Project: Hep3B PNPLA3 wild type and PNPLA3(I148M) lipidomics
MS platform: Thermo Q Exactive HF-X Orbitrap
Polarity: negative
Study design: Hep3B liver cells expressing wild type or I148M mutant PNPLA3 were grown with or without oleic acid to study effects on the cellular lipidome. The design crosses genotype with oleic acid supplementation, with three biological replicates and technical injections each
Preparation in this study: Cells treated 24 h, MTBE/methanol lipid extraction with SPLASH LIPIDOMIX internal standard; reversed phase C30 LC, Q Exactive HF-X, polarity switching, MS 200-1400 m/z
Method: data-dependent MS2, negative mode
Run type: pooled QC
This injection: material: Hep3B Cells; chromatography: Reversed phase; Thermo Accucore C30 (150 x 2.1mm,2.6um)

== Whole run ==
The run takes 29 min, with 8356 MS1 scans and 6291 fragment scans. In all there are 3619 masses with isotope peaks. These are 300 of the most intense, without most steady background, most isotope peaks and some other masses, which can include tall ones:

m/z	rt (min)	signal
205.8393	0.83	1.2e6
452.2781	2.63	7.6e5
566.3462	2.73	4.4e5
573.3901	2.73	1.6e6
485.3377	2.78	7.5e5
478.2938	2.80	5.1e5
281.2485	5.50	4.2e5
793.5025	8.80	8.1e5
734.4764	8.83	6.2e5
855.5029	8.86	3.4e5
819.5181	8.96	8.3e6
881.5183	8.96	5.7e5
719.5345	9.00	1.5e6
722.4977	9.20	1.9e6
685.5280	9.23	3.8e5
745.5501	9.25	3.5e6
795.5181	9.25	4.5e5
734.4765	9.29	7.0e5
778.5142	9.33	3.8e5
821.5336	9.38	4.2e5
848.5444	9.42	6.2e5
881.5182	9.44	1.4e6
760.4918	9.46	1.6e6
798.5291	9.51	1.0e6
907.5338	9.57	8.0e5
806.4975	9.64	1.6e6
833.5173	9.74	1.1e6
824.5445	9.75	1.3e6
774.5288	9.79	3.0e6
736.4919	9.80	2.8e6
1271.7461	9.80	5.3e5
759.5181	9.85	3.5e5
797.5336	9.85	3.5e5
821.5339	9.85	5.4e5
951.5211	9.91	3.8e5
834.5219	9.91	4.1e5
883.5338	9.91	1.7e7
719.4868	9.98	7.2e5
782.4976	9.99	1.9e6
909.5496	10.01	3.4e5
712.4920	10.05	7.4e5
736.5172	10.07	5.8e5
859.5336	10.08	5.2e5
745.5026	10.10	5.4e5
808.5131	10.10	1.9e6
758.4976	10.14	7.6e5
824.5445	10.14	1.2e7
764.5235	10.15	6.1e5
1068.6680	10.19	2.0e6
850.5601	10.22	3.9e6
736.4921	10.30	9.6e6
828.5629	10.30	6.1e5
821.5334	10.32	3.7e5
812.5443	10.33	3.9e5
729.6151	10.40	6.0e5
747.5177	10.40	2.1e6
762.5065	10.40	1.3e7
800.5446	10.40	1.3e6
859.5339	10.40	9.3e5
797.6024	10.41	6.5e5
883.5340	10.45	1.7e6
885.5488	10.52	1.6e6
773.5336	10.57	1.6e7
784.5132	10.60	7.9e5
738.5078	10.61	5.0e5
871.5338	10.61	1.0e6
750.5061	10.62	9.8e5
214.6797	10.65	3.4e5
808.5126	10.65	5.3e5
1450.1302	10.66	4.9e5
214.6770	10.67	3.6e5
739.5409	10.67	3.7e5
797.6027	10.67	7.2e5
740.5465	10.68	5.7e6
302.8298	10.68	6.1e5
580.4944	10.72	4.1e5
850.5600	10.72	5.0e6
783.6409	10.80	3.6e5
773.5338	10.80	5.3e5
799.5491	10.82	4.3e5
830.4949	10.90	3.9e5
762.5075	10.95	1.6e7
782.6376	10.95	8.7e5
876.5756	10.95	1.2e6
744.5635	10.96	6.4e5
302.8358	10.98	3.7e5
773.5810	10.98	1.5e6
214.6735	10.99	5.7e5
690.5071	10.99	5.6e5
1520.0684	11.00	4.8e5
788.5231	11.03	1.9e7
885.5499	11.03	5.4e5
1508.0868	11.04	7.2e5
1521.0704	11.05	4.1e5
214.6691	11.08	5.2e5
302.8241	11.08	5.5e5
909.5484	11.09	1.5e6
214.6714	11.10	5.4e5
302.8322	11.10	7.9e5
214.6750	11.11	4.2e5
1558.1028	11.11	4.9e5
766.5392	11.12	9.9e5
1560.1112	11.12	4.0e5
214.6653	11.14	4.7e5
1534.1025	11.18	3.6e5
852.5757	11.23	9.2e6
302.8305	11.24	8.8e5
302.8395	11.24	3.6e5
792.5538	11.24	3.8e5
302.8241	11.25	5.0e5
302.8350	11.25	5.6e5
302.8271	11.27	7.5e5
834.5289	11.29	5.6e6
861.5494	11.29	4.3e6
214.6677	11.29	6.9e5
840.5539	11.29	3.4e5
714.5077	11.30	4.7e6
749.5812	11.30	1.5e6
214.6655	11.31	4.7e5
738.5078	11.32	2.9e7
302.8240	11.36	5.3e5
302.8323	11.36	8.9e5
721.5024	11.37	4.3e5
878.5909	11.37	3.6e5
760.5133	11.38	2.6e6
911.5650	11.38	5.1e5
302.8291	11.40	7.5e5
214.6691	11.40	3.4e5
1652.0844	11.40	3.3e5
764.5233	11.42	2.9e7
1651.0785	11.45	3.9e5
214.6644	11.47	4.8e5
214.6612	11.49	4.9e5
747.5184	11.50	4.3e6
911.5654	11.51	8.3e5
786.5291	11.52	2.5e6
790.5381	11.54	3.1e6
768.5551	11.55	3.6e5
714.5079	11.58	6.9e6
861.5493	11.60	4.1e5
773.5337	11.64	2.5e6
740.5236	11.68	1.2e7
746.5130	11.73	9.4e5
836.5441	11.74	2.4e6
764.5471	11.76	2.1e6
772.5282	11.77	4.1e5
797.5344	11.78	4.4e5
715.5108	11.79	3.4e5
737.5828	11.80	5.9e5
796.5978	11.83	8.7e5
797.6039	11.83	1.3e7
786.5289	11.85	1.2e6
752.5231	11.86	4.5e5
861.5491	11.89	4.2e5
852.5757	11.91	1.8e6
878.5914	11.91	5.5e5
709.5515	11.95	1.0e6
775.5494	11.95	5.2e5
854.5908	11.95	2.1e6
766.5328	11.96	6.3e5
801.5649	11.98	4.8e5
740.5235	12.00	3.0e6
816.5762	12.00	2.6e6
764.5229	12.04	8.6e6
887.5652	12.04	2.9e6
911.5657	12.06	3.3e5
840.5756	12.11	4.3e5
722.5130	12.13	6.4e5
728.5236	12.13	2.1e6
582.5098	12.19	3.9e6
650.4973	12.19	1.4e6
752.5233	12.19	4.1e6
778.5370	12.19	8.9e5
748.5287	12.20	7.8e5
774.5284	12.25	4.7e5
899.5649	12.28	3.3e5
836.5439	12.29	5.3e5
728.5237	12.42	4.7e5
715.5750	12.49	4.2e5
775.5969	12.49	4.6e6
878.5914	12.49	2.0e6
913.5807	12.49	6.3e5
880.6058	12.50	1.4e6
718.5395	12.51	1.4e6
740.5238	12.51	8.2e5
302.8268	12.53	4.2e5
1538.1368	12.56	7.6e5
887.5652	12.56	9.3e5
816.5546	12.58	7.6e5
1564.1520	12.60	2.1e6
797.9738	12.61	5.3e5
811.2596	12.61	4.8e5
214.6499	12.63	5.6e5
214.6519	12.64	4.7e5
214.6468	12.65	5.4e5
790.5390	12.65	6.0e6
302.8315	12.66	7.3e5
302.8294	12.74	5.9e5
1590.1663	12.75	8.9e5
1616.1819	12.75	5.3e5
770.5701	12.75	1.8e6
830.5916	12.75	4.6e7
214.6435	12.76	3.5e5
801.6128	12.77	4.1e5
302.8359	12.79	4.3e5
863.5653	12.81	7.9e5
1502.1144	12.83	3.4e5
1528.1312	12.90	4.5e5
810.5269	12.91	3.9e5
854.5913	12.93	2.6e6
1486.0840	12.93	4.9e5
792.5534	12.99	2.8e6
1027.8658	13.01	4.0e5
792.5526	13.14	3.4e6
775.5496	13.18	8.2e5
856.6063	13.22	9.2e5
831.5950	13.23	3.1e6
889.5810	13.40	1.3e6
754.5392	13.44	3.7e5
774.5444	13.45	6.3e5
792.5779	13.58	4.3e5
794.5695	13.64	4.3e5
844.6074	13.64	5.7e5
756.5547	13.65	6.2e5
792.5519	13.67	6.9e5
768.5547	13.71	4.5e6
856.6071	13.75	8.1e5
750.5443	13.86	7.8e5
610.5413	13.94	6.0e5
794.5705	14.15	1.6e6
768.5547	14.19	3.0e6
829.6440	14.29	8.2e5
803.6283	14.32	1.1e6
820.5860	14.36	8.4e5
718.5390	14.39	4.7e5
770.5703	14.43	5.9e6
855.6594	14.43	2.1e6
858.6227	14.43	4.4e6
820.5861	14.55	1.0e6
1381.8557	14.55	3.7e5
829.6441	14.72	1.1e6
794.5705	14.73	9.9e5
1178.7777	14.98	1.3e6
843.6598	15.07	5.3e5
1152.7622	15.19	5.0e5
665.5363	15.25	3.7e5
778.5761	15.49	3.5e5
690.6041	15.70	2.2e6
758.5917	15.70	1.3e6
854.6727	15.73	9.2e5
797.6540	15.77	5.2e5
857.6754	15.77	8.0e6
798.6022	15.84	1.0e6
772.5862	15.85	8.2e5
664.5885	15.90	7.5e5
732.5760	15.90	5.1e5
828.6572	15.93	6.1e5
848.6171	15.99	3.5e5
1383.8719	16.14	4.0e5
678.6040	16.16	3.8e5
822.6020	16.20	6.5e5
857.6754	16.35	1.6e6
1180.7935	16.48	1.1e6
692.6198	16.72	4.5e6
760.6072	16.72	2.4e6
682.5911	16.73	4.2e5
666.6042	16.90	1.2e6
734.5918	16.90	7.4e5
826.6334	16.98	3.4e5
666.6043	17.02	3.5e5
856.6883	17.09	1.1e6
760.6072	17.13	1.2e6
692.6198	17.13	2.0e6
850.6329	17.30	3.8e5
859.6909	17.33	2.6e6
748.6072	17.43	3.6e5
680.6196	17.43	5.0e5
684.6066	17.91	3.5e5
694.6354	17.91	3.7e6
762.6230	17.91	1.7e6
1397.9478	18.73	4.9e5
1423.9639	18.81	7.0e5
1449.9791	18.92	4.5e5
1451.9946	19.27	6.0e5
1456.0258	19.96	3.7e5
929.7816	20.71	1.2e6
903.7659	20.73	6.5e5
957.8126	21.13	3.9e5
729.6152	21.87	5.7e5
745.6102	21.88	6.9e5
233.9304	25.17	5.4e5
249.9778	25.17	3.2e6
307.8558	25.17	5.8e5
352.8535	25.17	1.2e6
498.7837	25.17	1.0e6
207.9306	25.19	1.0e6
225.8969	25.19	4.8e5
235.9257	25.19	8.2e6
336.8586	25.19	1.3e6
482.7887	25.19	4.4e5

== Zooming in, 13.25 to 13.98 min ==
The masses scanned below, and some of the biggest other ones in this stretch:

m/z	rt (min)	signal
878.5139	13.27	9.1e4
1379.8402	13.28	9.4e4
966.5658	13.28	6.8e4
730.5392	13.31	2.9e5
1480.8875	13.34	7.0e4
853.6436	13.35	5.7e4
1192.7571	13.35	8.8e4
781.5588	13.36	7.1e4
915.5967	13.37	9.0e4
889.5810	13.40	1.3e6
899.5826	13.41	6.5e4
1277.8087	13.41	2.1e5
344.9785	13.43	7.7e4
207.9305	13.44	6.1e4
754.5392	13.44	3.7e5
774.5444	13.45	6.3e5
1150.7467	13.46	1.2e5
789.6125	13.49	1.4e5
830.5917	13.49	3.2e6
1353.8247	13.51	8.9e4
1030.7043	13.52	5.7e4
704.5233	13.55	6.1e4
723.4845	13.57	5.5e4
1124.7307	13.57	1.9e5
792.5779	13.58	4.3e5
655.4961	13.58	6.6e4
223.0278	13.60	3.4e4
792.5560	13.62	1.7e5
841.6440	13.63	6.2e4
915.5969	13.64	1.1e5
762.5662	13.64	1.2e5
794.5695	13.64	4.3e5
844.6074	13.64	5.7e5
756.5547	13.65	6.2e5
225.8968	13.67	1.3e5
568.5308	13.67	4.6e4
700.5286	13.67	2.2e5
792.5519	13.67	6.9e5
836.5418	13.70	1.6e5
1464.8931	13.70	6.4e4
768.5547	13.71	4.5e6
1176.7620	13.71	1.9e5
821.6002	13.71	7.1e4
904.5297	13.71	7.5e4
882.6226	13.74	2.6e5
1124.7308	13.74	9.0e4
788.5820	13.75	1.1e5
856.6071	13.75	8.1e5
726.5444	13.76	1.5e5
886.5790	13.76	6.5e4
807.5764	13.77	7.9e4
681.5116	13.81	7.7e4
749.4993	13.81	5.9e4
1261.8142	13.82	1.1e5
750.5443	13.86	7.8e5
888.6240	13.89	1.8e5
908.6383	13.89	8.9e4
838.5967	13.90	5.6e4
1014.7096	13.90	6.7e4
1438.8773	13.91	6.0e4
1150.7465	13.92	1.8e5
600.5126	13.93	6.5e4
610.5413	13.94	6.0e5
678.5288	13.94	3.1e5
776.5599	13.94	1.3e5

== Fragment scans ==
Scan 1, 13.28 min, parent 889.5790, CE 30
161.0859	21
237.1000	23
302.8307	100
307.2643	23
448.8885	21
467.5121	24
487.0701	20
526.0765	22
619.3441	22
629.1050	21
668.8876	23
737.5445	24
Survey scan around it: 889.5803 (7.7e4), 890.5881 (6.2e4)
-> Tentative composition C47H86O13P-. This scan alone may not settle the call. Some main peaks are unassigned, so the spectrum may be mixed.

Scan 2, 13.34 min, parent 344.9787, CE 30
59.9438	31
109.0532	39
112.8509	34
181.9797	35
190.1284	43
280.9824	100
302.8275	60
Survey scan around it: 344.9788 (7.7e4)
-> Reads as inorganic or metal-containing ion. Confidence 0.65.

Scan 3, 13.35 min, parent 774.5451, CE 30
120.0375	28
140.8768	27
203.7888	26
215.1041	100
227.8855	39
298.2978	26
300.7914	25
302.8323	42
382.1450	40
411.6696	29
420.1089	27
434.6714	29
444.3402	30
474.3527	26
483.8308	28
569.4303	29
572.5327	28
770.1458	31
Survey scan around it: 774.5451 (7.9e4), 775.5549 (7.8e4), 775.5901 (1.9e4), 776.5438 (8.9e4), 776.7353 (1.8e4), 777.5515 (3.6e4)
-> Tentative composition C45H77NO7P-. This scan alone may not settle the call. Some main peaks are unassigned, so the spectrum may be mixed.

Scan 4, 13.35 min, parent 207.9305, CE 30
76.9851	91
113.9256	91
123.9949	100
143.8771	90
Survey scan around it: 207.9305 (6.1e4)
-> Reads as inorganic or metal-containing ion. Confidence 0.65.

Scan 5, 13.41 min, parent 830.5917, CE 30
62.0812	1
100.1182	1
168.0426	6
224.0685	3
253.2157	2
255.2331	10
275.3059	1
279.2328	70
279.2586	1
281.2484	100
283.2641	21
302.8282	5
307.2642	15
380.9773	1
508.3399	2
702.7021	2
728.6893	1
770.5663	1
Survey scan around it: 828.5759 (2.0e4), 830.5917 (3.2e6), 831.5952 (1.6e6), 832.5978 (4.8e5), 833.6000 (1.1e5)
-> Likely formula C44H84NO8P ([M+HCOO]-, ion C45H85NO10P-). Confidence 0.93.
Peak formulas, by exact mass: 168.0426: C4H11NO4P-; 255.2331: C16H31O2-; 279.2328: C18H31O2-; 281.2484: C18H33O2-; 283.2641: C18H35O2-; 307.2642: C20H35O2-

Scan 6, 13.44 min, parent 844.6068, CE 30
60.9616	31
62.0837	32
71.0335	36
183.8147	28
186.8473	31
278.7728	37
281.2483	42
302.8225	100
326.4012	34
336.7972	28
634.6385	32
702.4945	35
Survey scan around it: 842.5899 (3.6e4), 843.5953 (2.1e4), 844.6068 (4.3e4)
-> Tentative composition C46H87NO10P-. Some main peaks are unassigned, so the spectrum may be mixed.

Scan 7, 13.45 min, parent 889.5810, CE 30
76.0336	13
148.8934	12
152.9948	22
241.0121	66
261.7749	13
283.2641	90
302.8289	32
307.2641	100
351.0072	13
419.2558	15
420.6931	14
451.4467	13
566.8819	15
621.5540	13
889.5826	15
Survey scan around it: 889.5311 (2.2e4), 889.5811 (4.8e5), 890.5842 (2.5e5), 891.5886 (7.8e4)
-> phosphatidylinositol; PI 18:0_20:2; C47H87O13P; [M-H]-.
Peak formulas, by exact mass: 152.9948: C3H6O5P-; 241.0121: C6H10O8P-; 283.2641: C18H35O2-; 307.2641: C20H35O2-; 419.2558: C21H40O6P-; 889.5826: C47H86O13P- (precursor)

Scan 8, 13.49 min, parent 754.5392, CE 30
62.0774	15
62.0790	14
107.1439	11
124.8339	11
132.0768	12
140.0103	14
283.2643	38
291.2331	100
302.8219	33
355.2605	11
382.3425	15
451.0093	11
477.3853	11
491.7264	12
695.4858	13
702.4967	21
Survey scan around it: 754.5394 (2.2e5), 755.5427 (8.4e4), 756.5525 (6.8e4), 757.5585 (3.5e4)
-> Fragments are those of a phosphatidylethanolamine. Mass fits PE 18:0_19:3, C42H78NO8P, as [M-H]-.
Peak formulas, by exact mass: 283.2643: C18H35O2-; 291.2331: C19H31O2-; 355.2605: C17H40O5P-; 702.4967: C42H71O6P-•

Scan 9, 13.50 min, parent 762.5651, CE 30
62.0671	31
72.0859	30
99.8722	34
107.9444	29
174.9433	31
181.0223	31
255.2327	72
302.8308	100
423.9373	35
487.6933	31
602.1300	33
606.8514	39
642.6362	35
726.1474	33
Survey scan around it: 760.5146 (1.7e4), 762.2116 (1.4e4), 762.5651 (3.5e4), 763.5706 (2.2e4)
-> Tentative composition C41H81NO9P-. Some main peaks are unassigned, so the spectrum may be mixed.

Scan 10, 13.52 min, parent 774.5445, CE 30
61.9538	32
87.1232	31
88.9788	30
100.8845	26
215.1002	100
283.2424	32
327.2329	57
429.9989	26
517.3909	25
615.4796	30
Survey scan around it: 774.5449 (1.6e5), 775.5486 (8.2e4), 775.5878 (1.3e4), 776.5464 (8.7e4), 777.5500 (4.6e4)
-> Likely formula C45H78NO7P ([M-H]-, ion C45H77NO7P-). Confidence 0.74.
Peak formulas, by exact mass: 283.2424: C21H31-; 327.2329: C22H31O2-; 615.4796: C38H66NO3P-•

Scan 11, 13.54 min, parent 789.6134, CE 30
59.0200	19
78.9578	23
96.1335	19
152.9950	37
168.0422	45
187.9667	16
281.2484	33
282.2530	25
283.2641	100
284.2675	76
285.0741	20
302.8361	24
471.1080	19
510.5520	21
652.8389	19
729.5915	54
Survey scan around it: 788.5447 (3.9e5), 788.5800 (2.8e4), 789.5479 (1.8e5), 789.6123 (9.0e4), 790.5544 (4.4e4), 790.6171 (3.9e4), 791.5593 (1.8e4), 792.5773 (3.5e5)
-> Tentatively the lipid SM 36:1;O2 (C41H83N2O6P, [M+CH3COO]-). Confidence 0.51. The spectrum may be mixed.
Peak formulas, by exact mass: 152.9950: C3H6O5P-; 168.0422: C4H11NO4P-; 281.2484: C18H33O2-; 283.2641: C18H35O2-; 285.0741: C9H18O8P-; 729.5915: C41H82N2O6P- (C2H4O2 lost)

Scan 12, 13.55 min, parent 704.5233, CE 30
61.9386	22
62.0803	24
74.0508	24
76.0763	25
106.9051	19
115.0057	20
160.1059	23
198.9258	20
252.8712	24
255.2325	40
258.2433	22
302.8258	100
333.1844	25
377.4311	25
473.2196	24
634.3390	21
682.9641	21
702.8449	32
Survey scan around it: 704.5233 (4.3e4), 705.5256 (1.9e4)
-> Tentative composition C38H75NO8P-. Some main peaks are unassigned, so the spectrum may be mixed.

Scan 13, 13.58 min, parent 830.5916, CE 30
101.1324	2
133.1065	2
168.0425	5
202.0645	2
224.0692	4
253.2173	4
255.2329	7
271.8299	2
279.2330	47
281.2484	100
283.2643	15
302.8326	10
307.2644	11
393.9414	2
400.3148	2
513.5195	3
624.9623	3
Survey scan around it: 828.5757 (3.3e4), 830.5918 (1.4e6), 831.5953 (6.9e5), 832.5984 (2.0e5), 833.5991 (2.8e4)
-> Tentatively the lipid PC 36:2 (C44H84NO8P, [M+HCOO]-). Confidence 0.50.
Peak formulas, by exact mass: 168.0425: C4H11NO4P-; 253.2173: C16H29O2-; 255.2329: C16H31O2-; 279.2330: C18H31O2-; 281.2484: C18H33O2-; 283.2643: C18H35O2-; 307.2644: C20H35O2-

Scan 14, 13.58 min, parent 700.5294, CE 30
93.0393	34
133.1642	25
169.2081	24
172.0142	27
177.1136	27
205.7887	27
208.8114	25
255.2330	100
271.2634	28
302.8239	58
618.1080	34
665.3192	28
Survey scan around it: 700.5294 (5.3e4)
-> Tentative composition C39H75NO7P-. This scan alone may not settle the call. Some main peaks are unassigned, so the spectrum may be mixed.

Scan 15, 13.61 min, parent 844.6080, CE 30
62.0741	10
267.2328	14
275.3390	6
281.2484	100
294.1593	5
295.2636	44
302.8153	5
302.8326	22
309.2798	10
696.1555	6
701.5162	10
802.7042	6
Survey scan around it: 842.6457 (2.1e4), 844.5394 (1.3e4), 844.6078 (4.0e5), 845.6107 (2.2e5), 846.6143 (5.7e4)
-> Likely formula C45H86NO8P ([M+HCOO]-, ion C46H87NO10P-). Confidence 0.79.
Peak formulas, by exact mass: 267.2328: C17H31O2-; 281.2484: C18H33O2-; 295.2636: C19H35O2-; 309.2798: C20H37O2-

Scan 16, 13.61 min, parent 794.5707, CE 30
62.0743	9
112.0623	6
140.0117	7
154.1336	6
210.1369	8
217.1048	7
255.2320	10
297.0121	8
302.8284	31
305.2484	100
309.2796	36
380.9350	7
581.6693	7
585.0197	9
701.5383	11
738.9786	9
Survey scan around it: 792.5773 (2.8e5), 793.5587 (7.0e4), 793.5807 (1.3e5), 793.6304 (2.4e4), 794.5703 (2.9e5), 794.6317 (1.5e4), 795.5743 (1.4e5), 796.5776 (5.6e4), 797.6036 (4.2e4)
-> [M-H]- of PE 20:1_20:3, C45H82NO8P (rule-based lipid annotation).
Peak formulas, by exact mass: 140.0117: C2H7NO4P-; 255.2320: C16H31O2-; 305.2484: C20H33O2-; 309.2796: C20H37O2-

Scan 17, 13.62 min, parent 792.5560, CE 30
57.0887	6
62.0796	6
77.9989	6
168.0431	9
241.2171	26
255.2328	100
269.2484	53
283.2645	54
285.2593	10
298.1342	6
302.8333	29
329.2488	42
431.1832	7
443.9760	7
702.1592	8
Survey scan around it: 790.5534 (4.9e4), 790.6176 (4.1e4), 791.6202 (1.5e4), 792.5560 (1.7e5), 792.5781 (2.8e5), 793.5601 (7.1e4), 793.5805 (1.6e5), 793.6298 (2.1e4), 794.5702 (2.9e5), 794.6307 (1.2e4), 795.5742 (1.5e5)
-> Likely formula C45H80NO8P ([M-H]-, ion C45H79NO8P-). Confidence 0.94. Class: Glycerophospholipids.
Peak formulas, by exact mass: 77.9989: C4NO-; 168.0431: C4H11NO4P-; 241.2171: C15H29O2-; 255.2328: C16H31O2-; 269.2484: C17H33O2-; 283.2645: C18H35O2-; 285.2593: C21H33-; 329.2488: C22H33O2-; 431.1832: C20H32O8P-

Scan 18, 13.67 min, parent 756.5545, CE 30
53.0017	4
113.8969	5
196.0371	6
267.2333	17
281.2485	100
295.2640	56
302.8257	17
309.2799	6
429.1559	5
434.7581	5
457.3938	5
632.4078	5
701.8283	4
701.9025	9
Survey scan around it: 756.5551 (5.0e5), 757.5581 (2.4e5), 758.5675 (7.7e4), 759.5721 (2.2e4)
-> Lipid: PE 18:1_19:1 (C42H80NO8P, [M-H]-).
Peak formulas, by exact mass: 196.0371: C5H11NO5P-; 267.2333: C17H31O2-; 281.2485: C18H33O2-; 295.2640: C19H35O2-; 309.2799: C20H37O2-

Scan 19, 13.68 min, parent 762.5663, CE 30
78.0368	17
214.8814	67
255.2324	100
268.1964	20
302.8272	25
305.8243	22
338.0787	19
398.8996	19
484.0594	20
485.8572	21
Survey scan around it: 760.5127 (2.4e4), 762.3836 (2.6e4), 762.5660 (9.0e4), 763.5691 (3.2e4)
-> Tentative composition C41H81NO9P-. This scan alone may not settle the call. Some main peaks are unassigned, so the spectrum may be mixed.

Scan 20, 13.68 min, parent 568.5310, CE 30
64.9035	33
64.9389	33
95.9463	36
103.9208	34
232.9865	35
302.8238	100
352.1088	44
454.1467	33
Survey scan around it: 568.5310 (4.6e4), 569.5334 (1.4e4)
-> Reads as inorganic or metal-containing ion. Confidence 0.65.

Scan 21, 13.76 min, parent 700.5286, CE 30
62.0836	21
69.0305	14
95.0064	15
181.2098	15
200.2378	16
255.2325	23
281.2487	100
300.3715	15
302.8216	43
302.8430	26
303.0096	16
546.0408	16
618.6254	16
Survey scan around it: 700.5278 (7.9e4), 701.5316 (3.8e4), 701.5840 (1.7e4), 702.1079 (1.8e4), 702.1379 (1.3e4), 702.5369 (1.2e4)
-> Likely formula C39H76NO7P ([M-H]-, ion C39H75NO7P-).

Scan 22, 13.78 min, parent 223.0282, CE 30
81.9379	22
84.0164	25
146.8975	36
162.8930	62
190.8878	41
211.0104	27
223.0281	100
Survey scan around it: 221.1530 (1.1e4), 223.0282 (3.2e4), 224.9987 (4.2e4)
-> Reads as inorganic or metal-containing ion. Confidence 0.65.

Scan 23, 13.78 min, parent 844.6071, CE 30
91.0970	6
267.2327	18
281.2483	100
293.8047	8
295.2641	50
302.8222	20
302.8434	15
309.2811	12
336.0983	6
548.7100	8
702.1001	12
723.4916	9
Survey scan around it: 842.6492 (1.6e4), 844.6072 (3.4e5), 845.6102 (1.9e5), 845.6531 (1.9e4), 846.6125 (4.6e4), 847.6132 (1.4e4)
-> Likely formula C45H86NO8P ([M+HCOO]-, ion C46H87NO10P-). Confidence 0.79.
Peak formulas, by exact mass: 267.2327: C17H31O2-; 281.2483: C18H33O2-; 295.2641: C19H35O2-

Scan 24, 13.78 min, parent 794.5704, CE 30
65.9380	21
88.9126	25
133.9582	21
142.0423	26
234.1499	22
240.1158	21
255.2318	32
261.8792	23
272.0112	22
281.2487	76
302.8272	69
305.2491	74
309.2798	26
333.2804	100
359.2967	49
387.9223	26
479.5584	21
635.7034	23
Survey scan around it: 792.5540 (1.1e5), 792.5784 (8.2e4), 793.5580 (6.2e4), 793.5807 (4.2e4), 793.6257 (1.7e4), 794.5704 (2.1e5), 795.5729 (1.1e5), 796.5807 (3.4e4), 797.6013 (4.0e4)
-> Likely the lipid PE 40:4 (C45H82NO8P, [M-H]-). Confidence 0.77.
Peak formulas, by exact mass: 234.1499: C14H20NO2-; 255.2318: C16H31O2-; 272.0112: C13H7NO4P-; 281.2487: C18H33O2-; 305.2491: C20H33O2-; 309.2798: C20H37O2-; 333.2804: C22H37O2-

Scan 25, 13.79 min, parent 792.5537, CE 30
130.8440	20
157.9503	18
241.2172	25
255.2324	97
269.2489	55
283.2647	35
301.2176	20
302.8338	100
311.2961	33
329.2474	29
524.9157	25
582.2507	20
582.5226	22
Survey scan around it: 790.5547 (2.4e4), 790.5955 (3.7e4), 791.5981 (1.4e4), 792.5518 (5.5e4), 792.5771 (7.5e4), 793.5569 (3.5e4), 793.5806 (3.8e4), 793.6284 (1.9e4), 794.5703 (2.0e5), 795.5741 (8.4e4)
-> Composition C45H79NO8P-; not identified further. Confidence 0.96. Class: Glycerophospholipids. This scan alone may not settle the call. The spectrum may be mixed.
Peak formulas, by exact mass: 241.2172: C15H29O2-; 255.2324: C16H31O2-; 269.2489: C17H33O2-; 283.2647: C18H35O2-; 301.2176: C20H29O2-; 311.2961: C20H39O2-; 329.2474: C22H33O2-

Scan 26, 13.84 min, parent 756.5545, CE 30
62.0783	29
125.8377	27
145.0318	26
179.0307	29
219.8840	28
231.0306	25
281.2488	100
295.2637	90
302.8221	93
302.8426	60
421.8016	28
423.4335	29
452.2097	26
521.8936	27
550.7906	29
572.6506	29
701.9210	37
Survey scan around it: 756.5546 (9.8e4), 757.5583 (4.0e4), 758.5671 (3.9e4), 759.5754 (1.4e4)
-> Tentative composition C42H79NO8P-.

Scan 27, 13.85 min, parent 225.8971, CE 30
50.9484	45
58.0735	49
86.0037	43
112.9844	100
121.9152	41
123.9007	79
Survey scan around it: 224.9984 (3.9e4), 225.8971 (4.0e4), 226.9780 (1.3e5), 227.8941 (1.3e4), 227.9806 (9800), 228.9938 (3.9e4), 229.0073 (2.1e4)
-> Reads as inorganic or metal-containing ion. Confidence 0.65.

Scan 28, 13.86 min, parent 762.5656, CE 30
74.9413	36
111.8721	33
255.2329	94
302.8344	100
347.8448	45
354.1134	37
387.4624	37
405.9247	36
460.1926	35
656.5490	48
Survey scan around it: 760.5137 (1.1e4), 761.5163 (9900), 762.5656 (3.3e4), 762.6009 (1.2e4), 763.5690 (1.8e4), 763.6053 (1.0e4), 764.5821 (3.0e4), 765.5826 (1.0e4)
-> Tentative composition C41H81NO9P-. Some main peaks are unassigned, so the spectrum may be mixed.

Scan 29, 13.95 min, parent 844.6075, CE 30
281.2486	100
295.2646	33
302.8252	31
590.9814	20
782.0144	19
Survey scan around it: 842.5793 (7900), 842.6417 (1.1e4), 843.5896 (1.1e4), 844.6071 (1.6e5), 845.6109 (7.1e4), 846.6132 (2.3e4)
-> Composition C46H87NO10P-; not identified further. Confidence 0.92. Class: Glycerophospholipids.
Peak formulas, by exact mass: 281.2486: C18H33O2-; 295.2646: C19H35O2-

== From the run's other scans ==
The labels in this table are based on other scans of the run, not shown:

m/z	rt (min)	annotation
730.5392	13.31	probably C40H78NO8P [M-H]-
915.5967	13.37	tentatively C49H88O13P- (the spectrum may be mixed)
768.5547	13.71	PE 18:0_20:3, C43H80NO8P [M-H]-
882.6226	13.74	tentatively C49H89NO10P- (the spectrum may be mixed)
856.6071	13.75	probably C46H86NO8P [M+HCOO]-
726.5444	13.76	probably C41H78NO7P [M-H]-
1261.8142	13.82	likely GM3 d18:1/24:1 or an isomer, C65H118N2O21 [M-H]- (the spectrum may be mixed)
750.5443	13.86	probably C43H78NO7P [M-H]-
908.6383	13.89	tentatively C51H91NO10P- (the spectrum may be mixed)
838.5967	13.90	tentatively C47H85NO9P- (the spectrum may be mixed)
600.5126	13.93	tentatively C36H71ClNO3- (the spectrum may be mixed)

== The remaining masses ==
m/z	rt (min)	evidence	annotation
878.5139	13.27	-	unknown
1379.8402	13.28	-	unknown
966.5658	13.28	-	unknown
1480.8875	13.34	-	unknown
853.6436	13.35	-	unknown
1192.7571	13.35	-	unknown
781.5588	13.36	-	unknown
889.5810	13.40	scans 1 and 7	PI 18:0_20:2, C47H87O13P [M-H]-
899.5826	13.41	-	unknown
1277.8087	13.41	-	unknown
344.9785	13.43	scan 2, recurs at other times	probably an inorganic or metal-containing ion (perhaps background, or a peak's tail)
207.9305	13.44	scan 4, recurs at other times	probably an inorganic or metal-containing ion (perhaps background, or a peak's tail)
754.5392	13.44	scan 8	PE 18:0_19:3, C42H78NO8P [M-H]-
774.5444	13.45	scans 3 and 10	probably C45H78NO7P [M-H]-
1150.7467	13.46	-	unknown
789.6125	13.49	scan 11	tentatively SM 36:1;O2, C41H83N2O6P [M+CH3COO]- (the spectrum may be mixed)
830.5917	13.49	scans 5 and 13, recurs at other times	tentatively PC 36:2, C44H84NO8P [M+HCOO]- (perhaps background, or a peak's tail)
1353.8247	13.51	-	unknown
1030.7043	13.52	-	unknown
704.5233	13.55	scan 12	tentatively C38H75NO8P- (the spectrum may be mixed)
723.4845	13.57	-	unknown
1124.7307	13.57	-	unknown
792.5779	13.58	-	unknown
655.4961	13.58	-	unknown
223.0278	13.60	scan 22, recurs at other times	probably an inorganic or metal-containing ion (perhaps background, or a peak's tail)
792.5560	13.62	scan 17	probably C45H80NO8P [M-H]-
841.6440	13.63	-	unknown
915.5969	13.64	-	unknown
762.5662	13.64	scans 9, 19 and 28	tentatively C41H81NO9P- (the spectrum may be mixed)
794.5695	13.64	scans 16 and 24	PE 20:1_20:3, C45H82NO8P [M-H]-
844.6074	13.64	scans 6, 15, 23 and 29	probably C45H86NO8P [M+HCOO]-
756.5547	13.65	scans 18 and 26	PE 18:1_19:1, C42H80NO8P [M-H]-
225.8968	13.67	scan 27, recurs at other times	probably an inorganic or metal-containing ion (perhaps background, or a peak's tail)
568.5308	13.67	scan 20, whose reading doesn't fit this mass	unknown
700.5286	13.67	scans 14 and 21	probably C39H76NO7P [M-H]-
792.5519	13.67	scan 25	probably C45H79NO8P- (the spectrum may be mixed)
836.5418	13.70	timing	probably [M-H+HCOONa]- of the molecule that gives 768.5547 (PE 18:0_20:3)
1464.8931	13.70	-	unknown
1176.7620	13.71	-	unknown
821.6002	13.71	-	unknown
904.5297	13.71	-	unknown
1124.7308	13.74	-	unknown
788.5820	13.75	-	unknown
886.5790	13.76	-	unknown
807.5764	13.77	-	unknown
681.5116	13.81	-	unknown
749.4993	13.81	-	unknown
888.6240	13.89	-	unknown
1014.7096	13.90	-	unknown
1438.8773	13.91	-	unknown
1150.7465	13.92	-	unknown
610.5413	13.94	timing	probably [M+HCOO]- of the molecule that gives 600.5126 (tentatively C36H71NO3)
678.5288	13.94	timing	probably [M+CF3COO]- of the molecule that gives 600.5126 (tentatively C36H71NO3)
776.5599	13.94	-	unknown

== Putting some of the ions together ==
- At 13.71 min, 2 masses probably come from one molecule, PE 18:0_20:3 (C43H80NO8P): 768.5547 [M-H]- and 836.5418 [M-H+HCOONa]-.
- At 13.93 min, 3 masses probably come from one molecule, C36H71NO3: 600.5126 [M+Cl]-, 610.5413 [M+HCOO]- and 678.5288 [M+CF3COO]-.